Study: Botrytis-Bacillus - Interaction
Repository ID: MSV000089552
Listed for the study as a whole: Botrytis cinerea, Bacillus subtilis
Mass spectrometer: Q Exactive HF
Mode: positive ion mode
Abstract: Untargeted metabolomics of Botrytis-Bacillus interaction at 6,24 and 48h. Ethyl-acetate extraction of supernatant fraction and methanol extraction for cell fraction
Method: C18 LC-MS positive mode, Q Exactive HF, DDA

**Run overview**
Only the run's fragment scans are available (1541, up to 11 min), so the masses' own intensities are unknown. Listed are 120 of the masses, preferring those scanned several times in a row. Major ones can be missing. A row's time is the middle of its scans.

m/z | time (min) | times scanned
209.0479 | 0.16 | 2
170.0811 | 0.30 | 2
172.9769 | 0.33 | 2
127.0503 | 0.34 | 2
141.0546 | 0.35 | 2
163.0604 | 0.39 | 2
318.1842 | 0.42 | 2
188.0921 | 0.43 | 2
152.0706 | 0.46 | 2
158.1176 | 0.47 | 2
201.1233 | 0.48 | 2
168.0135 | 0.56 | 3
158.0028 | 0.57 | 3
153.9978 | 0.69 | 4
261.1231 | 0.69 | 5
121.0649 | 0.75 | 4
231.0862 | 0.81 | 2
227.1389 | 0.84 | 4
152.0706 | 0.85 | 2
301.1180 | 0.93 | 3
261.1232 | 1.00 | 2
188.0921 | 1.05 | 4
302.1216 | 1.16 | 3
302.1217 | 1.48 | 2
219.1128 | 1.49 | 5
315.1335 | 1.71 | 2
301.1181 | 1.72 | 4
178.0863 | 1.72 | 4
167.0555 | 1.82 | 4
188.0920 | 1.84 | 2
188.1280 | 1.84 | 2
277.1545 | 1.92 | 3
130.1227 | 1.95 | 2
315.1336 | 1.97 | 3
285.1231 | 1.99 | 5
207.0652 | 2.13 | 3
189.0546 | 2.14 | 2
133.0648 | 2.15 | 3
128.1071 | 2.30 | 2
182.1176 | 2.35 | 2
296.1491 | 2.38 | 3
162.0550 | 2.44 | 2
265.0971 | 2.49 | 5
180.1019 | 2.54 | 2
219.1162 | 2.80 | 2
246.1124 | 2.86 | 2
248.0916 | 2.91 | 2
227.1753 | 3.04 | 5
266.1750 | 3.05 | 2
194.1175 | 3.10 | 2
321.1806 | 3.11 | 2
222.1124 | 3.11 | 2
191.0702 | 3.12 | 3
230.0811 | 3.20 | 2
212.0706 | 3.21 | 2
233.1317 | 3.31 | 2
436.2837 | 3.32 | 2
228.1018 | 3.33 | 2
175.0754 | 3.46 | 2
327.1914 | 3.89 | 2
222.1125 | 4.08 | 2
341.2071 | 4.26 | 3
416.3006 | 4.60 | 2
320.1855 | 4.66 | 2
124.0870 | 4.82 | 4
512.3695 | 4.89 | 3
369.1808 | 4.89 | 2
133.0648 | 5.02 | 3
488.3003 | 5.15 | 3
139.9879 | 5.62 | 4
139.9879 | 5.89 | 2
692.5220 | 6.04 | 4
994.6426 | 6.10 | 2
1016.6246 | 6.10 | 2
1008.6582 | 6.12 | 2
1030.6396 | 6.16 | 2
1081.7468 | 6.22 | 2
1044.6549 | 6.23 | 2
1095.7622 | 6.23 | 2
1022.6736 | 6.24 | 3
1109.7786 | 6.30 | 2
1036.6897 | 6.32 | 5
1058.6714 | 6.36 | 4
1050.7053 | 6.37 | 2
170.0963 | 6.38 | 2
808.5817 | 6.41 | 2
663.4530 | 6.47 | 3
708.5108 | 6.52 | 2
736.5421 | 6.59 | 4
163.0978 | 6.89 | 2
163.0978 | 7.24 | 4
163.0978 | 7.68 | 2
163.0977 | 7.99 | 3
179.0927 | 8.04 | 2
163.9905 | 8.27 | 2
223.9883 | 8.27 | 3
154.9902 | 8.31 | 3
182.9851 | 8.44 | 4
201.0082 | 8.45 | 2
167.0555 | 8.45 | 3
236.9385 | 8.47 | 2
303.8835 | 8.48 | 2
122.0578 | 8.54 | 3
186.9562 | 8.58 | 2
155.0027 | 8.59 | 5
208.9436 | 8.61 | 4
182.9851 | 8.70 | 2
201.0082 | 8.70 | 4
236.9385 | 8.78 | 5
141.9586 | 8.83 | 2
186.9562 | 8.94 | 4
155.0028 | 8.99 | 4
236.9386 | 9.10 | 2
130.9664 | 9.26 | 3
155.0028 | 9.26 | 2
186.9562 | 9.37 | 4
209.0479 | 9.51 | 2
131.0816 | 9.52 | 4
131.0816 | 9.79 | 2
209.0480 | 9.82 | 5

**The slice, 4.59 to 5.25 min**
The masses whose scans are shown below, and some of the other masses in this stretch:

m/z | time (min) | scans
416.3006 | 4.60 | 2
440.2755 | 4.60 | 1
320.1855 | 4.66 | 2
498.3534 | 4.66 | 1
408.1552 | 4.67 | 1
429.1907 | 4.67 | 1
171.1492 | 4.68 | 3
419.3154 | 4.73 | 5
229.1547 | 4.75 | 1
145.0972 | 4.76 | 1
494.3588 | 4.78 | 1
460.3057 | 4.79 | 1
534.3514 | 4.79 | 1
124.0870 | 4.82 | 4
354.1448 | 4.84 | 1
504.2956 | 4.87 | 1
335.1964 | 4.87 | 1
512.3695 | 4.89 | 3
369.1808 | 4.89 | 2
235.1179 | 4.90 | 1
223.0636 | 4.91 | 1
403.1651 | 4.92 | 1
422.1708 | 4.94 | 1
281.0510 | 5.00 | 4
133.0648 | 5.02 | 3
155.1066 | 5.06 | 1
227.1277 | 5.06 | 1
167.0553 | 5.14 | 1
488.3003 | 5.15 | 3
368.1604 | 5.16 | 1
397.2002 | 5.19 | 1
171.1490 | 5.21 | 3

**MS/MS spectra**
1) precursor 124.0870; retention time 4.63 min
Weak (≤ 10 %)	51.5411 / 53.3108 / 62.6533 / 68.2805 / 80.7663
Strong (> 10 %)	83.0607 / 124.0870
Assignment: The ion is C6H10N3+. A better scan would help confirm this.

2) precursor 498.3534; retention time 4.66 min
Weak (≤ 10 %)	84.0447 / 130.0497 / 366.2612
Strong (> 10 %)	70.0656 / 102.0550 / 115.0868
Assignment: Likely formula C26H47N3O6 ([M+H]+, ion C26H48N3O6+). Estimated probability 0.80.
Fragment ions: m/z 70.0656 C4H8N+; m/z 84.0447 C4H6NO+; m/z 102.0550 C4H8NO2+; m/z 115.0868 C5H11N2O+; m/z 130.0497 C5H8NO3+; m/z 366.2612 C16H36N3O6+

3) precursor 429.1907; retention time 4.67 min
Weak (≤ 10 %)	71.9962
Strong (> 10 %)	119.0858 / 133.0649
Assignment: Ion formula probably C24H29O7+. A better scan would help confirm this. Estimated probability 0.86.
Fragment ions: m/z 119.0858 C9H11+; m/z 133.0649 C9H9O+

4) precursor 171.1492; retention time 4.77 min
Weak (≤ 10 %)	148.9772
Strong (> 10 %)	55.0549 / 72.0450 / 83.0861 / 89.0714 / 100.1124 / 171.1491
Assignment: Likely formula C9H18N2O ([M+H]+, ion C9H19N2O+). Estimated probability 0.90.
Ranked candidates for C9H18N2O [M+H]+: 3-Cyclohexyl-1,1-dimethylurea, CN(C)C(=O)NC1CCCCC1 (28%); not listed (72%)
Fragment ions: m/z 55.0549 C4H7+; m/z 72.0450 C3H6NO+ (loss of C6H13N); m/z 83.0861 C6H11+ (loss of C3H8N2O); m/z 89.0714 C3H9N2O+ (loss of C6H10); m/z 100.1124 C6H14N+ (loss of C3H5NO); m/z 171.1491 precursor

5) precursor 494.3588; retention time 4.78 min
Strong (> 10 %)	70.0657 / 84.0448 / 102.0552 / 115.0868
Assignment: Ion formula probably C27H48N3O5+. Estimated probability 0.83.
Fragment ions: m/z 70.0657 C4H8N+; m/z 84.0448 C4H6NO+; m/z 102.0552 C4H8NO2+; m/z 115.0868 C5H11N2O+

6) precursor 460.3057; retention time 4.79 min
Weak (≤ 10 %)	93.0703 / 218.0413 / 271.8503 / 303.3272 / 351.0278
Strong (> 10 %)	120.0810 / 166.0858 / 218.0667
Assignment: Likely formula C27H41NO5 ([M+H]+, ion C27H42NO5+). Estimated probability 0.84.
Fragment ions: m/z 93.0703 C7H9+; m/z 120.0810 C8H10N+; m/z 166.0858 C9H12NO2+

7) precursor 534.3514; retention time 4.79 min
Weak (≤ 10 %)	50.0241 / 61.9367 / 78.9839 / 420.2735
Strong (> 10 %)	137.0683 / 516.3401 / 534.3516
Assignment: Ion formula probably C27H49N3NaO6+. Estimated probability 0.65.
Fragment ions: m/z 137.0683 C5H10N2NaO+; m/z 516.3401 C27H47N3NaO5+ (loss of H2O); m/z 534.3516 precursor

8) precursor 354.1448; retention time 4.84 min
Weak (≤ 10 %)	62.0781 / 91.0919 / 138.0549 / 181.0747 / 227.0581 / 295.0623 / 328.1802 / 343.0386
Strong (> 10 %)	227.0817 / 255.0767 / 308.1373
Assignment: [M+H]+ of C19H19N3O4, probably CC(=O)c1nc(C(=O)NC(C(=O)O)C(C)C)cc2c1[nH]c1ccccc12. Estimated probability 0.72. Likely class: Harmala alkaloids.
Ranked candidates for C19H19N3O4 [M+H]+: CC(=O)c1nc(C(=O)NC(C(=O)O)C(C)C)cc2c1[nH]c1ccccc12 (72%); not listed (28%)
Fragment ions: m/z 138.0549 C7H8NO2+; m/z 227.0817 C13H11N2O2+; m/z 255.0767 C14H11N2O3+ (loss of C5H9NO)

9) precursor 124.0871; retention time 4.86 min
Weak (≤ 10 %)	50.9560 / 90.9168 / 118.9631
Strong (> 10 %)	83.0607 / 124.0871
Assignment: Ion formula probably C6H10N3+.

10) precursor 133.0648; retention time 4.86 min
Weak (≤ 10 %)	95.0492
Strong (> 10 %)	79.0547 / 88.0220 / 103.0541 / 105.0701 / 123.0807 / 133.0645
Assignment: The ion is C9H9O+. Estimated probability 1.00.
Fragment ions: m/z 79.0547 C6H7+ (loss of C3H2O); m/z 95.0492 C6H7O+ (loss of C3H2); m/z 103.0541 C8H7+ (loss of CH2O); m/z 105.0701 C8H9+ (loss of CO); m/z 133.0645 precursor

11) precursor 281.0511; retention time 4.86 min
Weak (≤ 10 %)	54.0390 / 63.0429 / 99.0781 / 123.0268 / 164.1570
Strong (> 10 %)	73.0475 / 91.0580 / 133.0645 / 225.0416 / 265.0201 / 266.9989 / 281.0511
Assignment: Reads as siloxane background ion. Estimated probability 0.95.

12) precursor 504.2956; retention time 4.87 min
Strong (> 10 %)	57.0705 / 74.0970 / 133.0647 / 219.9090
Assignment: Tentative formulas, best first: C28H42NO7+ 0.58. Assuming C28H42NO7+: fragment formulas: 133.0647 C9H9O+, 57.0705 C4H9+.

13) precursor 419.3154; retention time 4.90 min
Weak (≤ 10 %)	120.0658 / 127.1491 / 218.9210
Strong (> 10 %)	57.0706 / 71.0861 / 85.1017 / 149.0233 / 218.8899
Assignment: Likely formula C26H42O4 ([M+H]+, ion C26H43O4+). Estimated probability 0.96. Likely class: Benzene and substituted derivatives.
Fragment ions: m/z 57.0706 C4H9+; m/z 71.0861 C5H11+; m/z 85.1017 C6H13+; m/z 127.1491 C9H19+; m/z 149.0233 C8H5O3+

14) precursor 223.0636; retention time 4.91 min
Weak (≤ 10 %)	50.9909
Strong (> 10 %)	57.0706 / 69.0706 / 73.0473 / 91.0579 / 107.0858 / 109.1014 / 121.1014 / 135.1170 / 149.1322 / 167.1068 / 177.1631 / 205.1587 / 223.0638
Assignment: Small ions: 107.0858 C8H11+, 69.0706 C5H9+, 57.0706 C4H9+.

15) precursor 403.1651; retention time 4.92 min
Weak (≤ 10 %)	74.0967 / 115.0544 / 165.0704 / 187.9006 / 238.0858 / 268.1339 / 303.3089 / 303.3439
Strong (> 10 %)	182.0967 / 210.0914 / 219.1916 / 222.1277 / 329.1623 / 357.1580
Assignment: Likely formula C24H22N2O4 ([M+H]+, ion C24H23N2O4+). Estimated probability 0.84.
Fragment ions: m/z 74.0967 C4H12N+; m/z 115.0544 C9H7+; m/z 165.0704 C13H9+; m/z 182.0967 C13H12N+; m/z 210.0914 C14H12NO+; m/z 222.1277 C16H16N+; m/z 238.0858 C15H12NO2+; m/z 268.1339 C17H18NO2+

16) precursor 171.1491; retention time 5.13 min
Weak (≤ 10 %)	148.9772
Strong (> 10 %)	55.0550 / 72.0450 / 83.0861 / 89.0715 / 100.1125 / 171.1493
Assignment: Likely formula C9H18N2O ([M+H]+, ion C9H19N2O+). Estimated probability 0.90.
Ranked candidates for C9H18N2O [M+H]+: 3-Cyclohexyl-1,1-dimethylurea, CN(C)C(=O)NC1CCCCC1 (28%); not listed (72%)
Fragment ions: m/z 55.0550 C4H7+; m/z 72.0450 C3H6NO+ (loss of C6H13N); m/z 83.0861 C6H11+ (loss of C3H8N2O); m/z 89.0715 C3H9N2O+ (loss of C6H10); m/z 100.1125 C6H14N+ (loss of C3H5NO); m/z 171.1493 precursor

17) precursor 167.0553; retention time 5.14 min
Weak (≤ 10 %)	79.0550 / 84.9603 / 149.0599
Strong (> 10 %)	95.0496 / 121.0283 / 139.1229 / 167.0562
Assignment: Ion formula probably C5H11O6+. May be an in-source fragment.

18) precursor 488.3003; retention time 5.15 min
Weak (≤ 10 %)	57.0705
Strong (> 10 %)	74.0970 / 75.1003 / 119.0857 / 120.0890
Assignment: Small ions: 119.0857 C9H11+, 74.0970 C4H12N+, 57.0705 C4H9+.

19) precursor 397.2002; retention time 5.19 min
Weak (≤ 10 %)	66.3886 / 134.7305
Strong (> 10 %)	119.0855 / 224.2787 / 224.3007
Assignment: The ion is C24H29O5+. A better scan would help confirm this. Estimated probability 0.94.
Ranked candidates for C24H30O6 [M+H-H2O]+: Dimethyldibenzylidene sorbitol, Cc1ccc(C2OC3COC(c4ccc(C)c(C)c4)OC3C(C(O)CO)O2)cc1C (17%); Cc1ccc(C)c(C2OC3COC(c4cc(C)ccc4C)OC3C(C(O)CO)O2)c1 (6%); not listed (77%)
Fragment ions: m/z 119.0855 C9H11+

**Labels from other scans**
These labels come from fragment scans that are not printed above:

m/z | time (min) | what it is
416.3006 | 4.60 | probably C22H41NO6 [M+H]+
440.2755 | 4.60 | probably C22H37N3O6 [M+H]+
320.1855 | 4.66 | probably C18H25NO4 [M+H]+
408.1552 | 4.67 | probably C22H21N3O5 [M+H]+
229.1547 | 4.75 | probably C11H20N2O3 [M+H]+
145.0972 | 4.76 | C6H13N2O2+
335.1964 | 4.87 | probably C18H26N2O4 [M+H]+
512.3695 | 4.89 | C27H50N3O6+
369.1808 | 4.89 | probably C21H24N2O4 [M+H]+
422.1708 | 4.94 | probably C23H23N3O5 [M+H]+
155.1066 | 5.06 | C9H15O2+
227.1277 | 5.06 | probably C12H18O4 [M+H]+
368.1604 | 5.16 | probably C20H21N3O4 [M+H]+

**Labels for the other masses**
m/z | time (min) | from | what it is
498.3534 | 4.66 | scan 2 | probably C26H47N3O6 [M+H]+
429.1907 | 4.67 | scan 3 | tentatively C24H29O7+
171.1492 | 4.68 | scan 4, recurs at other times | probably C9H18N2O [M+H]+ (perhaps background, or a peak's tail)
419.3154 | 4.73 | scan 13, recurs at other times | probably C26H42O4 [M+H]+ (perhaps background, or a peak's tail)
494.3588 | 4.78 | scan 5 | tentatively C27H48N3O5+
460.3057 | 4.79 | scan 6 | probably C27H41NO5 [M+H]+
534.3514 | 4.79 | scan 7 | tentatively C27H49N3NaO6+
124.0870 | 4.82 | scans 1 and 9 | probably C6H10N3+
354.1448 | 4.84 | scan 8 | likely CC(=O)c1nc(C(=O)NC(C(=O)O)C(C)C)cc2c1[nH]c1ccccc12, C19H19N3O4 [M+H]+
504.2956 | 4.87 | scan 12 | unlabelled
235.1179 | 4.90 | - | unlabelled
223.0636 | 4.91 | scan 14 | unlabelled
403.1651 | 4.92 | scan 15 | probably C24H22N2O4 [M+H]+
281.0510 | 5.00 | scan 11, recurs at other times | probably a siloxane background ion (perhaps background, or a peak's tail)
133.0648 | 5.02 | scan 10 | C9H9O+
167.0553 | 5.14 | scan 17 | tentatively C5H11O6+
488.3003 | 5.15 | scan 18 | unlabelled
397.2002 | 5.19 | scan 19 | probably C24H29O5+
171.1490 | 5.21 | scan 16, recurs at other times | probably C9H18N2O [M+H]+ (perhaps background, or a peak's tail)